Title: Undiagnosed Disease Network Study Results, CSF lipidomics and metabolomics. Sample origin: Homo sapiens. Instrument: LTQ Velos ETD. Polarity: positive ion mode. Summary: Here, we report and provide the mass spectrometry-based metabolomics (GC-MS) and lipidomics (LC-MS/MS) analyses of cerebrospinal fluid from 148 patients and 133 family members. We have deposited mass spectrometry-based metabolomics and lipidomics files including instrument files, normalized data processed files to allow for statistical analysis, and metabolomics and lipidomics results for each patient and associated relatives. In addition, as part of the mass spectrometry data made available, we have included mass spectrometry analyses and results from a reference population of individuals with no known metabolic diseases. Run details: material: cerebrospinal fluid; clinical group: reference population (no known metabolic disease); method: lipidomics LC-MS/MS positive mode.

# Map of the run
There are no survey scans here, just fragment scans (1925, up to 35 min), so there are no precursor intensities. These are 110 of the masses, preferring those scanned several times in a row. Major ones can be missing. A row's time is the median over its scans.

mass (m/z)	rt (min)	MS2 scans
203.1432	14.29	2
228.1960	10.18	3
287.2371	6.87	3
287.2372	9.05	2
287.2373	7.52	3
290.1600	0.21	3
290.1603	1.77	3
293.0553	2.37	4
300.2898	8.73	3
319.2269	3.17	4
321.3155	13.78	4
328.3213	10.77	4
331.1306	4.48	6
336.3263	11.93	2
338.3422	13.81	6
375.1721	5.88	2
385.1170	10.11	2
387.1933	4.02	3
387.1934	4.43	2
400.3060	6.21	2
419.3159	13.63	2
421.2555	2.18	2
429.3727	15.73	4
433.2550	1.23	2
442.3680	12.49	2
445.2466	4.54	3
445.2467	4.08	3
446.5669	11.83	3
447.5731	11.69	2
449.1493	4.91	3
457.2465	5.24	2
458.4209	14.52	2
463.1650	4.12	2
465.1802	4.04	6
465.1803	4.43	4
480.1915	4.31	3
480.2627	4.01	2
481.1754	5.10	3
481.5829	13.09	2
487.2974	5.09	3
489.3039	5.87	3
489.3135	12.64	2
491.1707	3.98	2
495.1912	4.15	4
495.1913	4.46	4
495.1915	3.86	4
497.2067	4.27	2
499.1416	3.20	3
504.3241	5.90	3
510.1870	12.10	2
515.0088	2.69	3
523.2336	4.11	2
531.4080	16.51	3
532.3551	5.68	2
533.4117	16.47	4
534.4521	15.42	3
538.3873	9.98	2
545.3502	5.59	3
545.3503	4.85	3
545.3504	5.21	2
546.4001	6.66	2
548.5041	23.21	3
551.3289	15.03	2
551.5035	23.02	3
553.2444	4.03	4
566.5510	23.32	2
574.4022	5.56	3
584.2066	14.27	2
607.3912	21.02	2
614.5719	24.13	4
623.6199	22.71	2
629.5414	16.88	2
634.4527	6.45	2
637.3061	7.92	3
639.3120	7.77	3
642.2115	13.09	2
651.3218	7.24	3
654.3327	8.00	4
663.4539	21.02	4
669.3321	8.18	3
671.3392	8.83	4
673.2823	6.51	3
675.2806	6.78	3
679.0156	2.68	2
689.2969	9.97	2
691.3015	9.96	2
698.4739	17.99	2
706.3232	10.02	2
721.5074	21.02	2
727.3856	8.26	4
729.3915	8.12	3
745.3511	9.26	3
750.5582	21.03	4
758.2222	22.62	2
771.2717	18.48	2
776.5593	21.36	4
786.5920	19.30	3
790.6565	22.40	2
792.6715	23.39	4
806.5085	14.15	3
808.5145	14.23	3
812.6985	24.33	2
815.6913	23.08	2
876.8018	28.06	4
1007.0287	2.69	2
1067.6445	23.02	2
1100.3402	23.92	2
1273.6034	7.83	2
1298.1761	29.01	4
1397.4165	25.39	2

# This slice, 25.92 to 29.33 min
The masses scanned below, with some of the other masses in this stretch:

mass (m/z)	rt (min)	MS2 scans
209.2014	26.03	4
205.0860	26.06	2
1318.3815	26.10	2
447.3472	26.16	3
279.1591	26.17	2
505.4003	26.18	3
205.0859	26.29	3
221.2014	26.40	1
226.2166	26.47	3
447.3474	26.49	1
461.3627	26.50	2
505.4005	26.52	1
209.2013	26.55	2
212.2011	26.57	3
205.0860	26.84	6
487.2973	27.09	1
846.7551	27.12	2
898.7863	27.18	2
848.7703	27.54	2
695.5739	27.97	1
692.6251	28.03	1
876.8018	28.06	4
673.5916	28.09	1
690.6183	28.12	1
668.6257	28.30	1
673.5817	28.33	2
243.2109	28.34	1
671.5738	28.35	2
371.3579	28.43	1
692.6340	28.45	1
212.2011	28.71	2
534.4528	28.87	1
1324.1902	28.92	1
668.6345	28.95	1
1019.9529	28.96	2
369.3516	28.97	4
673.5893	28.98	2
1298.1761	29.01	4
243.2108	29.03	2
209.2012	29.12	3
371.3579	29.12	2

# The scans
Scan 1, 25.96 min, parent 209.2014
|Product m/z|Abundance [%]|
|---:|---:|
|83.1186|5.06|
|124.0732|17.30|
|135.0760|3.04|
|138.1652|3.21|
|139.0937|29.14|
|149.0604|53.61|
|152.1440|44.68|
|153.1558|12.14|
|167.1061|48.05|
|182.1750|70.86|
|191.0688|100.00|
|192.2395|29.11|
The ion is C13H25N2+. A better scan would help confirm this.

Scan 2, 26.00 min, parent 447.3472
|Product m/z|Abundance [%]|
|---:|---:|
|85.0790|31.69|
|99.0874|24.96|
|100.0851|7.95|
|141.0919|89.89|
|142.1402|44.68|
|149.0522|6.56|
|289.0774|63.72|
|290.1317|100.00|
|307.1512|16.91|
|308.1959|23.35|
Tentative composition C28H47O4+. Much of the strong signal is not assigned to this ion.

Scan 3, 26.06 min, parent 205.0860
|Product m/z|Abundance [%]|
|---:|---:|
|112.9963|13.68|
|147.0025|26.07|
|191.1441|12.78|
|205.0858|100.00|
Tentative composition C12H13O3+.

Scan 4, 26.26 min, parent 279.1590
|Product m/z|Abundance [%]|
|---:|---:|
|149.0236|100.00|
C16H23O4+; most likely C16H22O4 as [M+H]+. No structure assigned. Confidence 0.82. Likely class: Benzene and substituted derivatives.
Possible structures for C16H22O4 [M+H]+ (probability):
Octyl hydrogen phthalate, CCCCCCCCOC(=O)c1ccccc1C(=O)O: 0.28
Dibutyl phthalate, CCCCOC(=O)c1ccccc1C(=O)OCCCC: 0.07
Diisobutyl phthalate, CC(C)COC(=O)c1ccccc1C(=O)OCC(C)C: 0.06
something else: 0.59
Peaks:
149.0236 = C8H5O3+

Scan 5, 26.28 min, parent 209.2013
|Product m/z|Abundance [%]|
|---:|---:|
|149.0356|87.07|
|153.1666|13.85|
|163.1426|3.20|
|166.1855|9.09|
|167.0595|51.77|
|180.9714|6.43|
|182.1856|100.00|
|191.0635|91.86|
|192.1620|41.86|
The ion is C13H25N2+. A better scan would help confirm this.

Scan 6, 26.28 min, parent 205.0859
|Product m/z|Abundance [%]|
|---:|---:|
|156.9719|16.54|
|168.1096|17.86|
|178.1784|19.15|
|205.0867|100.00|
Tentative composition C12H13O3+.

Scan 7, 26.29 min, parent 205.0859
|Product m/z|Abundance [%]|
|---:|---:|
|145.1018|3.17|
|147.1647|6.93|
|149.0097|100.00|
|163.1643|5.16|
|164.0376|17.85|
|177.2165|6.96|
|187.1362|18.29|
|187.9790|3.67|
Tentative composition C12H13O3+. Much of the strong signal is not assigned to this ion.

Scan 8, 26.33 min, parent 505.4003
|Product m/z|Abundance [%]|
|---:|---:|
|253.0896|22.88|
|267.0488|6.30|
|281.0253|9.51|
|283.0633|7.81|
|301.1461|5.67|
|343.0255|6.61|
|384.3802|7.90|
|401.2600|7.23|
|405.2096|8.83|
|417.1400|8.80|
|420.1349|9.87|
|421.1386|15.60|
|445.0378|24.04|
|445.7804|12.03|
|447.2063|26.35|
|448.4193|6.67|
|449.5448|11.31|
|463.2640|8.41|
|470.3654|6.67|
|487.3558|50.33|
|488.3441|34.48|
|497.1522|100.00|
Tentative composition C30H53N2O4+. A better scan would help confirm this.

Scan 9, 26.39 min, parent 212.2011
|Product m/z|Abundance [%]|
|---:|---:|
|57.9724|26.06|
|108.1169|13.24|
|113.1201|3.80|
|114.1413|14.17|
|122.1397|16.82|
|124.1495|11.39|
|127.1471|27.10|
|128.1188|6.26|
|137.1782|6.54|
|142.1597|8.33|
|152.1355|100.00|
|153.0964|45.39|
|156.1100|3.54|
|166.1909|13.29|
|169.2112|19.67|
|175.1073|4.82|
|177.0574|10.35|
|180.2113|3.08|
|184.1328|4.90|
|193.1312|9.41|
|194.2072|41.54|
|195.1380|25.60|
Small ions: 142.1597 C9H20N+.

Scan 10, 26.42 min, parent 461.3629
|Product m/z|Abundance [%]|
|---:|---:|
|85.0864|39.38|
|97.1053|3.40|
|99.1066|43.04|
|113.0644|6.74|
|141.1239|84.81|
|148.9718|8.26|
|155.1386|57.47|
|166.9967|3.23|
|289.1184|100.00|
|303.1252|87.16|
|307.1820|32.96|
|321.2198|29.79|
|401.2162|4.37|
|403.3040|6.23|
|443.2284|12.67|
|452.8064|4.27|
The ion is C29H49O4+. A better scan would help confirm this. Much of the strong signal is not assigned to this ion.

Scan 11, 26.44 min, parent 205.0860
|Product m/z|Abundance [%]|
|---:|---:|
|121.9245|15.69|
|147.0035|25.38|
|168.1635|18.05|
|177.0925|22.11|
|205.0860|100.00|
Tentative composition C12H13O3+. A better scan would help confirm this.

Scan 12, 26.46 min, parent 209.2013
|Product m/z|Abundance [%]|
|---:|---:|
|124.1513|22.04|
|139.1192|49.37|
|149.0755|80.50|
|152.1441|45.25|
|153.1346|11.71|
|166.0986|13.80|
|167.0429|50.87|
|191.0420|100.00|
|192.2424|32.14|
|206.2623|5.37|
The ion is C13H25N2+. A better scan would help confirm this.

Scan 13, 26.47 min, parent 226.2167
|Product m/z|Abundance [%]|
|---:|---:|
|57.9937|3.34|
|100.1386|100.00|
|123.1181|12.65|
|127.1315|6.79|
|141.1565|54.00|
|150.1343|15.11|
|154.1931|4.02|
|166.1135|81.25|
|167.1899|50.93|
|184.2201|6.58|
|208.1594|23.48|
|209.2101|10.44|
Tentative composition C14H28NO+. A better scan would help confirm this.

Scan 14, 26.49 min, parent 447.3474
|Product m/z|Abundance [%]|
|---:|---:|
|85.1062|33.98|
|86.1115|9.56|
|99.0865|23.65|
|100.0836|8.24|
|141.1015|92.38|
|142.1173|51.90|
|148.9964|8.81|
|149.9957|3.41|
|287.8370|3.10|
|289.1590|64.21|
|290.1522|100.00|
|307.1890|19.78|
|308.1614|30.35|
Tentative composition C28H47O4+. Much of the strong signal is not assigned to this ion.

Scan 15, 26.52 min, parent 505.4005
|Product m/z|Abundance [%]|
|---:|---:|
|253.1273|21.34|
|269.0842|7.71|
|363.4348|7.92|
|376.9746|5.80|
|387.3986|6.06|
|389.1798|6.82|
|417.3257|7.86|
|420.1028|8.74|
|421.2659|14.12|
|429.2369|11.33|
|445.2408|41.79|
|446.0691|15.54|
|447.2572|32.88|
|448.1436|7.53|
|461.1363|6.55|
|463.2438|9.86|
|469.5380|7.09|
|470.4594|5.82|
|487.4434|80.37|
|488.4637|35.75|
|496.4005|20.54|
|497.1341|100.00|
Tentative composition C30H53N2O4+. A better scan would help confirm this.

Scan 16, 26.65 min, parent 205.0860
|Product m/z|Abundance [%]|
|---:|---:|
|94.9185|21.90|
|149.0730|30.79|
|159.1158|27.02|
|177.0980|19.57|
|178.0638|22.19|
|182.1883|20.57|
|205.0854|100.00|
Tentative composition C12H13O3+. A better scan would help confirm this.

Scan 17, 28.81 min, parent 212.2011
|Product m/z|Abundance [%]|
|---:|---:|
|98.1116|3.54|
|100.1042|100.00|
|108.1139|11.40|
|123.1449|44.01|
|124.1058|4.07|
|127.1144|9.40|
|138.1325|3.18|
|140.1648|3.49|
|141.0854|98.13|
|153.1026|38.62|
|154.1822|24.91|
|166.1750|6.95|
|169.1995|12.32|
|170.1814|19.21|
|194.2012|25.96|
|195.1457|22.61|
Tentative composition C13H26NO+.

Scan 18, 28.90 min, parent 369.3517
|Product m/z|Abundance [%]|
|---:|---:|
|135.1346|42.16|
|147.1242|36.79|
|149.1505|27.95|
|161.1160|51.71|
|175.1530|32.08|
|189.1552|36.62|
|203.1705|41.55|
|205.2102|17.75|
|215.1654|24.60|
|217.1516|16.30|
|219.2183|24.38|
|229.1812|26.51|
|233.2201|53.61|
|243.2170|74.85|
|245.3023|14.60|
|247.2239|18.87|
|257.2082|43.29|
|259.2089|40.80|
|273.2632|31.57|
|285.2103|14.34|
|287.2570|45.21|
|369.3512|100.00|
The ion is C27H45+. A better scan would help confirm this. Much of the strong signal is not assigned to this ion.

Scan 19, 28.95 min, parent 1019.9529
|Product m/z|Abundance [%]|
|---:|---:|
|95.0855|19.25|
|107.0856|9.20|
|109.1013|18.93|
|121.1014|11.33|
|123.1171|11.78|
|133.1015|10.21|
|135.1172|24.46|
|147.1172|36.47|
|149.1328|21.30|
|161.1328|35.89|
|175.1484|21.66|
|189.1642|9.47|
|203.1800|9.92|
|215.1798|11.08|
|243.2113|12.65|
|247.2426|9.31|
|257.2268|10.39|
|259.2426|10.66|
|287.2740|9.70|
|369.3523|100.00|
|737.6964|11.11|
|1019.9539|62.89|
Small ions: 161.1328 C12H17+, 149.1328 C11H17+, 147.1172 C11H15+, 135.1172 C10H15+, 133.1015 C10H13+, 123.1171 C9H15+, 121.1014 C9H13+, 109.1013 C8H13+, 107.0856 C8H11+, 95.0855 C7H11+.

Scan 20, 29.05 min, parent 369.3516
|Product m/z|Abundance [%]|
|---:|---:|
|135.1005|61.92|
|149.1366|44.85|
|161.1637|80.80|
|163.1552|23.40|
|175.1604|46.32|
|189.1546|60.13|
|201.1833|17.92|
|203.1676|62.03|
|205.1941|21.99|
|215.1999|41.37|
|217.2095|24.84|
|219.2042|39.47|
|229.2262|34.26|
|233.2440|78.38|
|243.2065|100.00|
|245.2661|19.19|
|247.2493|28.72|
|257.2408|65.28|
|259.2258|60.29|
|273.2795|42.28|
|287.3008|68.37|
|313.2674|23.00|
Tentative composition C27H45+. A better scan would help confirm this. Much of the strong signal is not assigned to this ion.

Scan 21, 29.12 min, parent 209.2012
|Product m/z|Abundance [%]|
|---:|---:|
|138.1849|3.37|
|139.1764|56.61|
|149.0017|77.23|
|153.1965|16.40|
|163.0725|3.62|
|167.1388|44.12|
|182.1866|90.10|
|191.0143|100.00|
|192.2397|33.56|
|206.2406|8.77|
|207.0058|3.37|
The ion is C13H25N2+. A better scan would help confirm this.

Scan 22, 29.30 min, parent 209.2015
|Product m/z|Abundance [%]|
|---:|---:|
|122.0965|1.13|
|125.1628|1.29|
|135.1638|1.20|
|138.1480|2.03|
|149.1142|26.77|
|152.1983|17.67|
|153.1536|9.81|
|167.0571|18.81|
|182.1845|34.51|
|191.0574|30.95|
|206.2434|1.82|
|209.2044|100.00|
The ion is C13H25N2+. A better scan would help confirm this.

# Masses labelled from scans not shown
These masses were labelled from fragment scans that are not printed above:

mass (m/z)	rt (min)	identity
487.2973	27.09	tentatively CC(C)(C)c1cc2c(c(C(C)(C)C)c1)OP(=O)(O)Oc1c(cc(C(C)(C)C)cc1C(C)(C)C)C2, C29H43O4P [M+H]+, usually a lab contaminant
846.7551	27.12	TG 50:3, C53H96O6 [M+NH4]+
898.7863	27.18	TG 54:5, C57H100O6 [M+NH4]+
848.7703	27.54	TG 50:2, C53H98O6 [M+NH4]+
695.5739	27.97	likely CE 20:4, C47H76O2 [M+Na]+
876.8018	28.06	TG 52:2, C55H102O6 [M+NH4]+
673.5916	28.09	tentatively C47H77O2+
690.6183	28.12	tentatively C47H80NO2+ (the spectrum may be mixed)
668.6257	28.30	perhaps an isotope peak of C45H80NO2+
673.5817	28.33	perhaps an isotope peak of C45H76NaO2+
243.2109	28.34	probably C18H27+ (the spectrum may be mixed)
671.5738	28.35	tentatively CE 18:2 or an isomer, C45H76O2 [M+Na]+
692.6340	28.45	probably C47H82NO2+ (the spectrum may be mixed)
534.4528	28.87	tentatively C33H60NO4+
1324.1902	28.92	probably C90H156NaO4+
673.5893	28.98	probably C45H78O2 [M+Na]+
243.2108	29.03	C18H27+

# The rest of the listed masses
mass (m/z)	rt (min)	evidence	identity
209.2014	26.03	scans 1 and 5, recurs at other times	probably C13H25N2+ (perhaps background, or a peak's tail)
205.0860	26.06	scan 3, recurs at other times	tentatively C12H13O3+ (perhaps background, or a peak's tail)
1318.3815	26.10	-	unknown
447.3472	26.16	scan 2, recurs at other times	tentatively C28H47O4+ (the spectrum may be mixed) (perhaps background, or a peak's tail)
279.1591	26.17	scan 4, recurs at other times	probably C16H22O4 [M+H]+ (perhaps background, or a peak's tail)
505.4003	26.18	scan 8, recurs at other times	tentatively C30H53N2O4+ (perhaps background, or a peak's tail)
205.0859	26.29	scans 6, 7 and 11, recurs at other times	tentatively C12H13O3+ (perhaps background, or a peak's tail)
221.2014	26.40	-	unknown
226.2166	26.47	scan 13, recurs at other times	tentatively C14H28NO+ (perhaps background, or a peak's tail)
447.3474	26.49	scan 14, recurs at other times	tentatively C28H47O4+ (the spectrum may be mixed) (perhaps background, or a peak's tail)
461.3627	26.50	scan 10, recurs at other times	probably C29H49O4+ (the spectrum may be mixed) (perhaps background, or a peak's tail)
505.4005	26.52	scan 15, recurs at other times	tentatively C30H53N2O4+ (perhaps background, or a peak's tail)
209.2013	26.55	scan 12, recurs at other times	probably C13H25N2+ (perhaps background, or a peak's tail)
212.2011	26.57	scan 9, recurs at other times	unknown (perhaps background, or a peak's tail)
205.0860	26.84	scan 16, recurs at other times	tentatively C12H13O3+ (perhaps background, or a peak's tail)
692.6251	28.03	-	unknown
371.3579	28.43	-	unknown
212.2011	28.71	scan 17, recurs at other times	tentatively C13H26NO+ (perhaps background, or a peak's tail)
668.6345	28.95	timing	probably [M+NH4]+ of the molecule that gives 673.5893 (C45H78O2)
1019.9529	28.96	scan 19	unknown
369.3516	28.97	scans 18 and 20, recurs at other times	probably C27H45+ (the spectrum may be mixed) (perhaps background, or a peak's tail)
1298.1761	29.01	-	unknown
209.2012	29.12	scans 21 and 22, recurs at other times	probably C13H25N2+ (perhaps background, or a peak's tail)
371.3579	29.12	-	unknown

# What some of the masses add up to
- At 28.98 min, 2 masses probably come from one molecule, C45H78O2: 673.5893 [M+Na]+ and 668.6345 [M+NH4]+.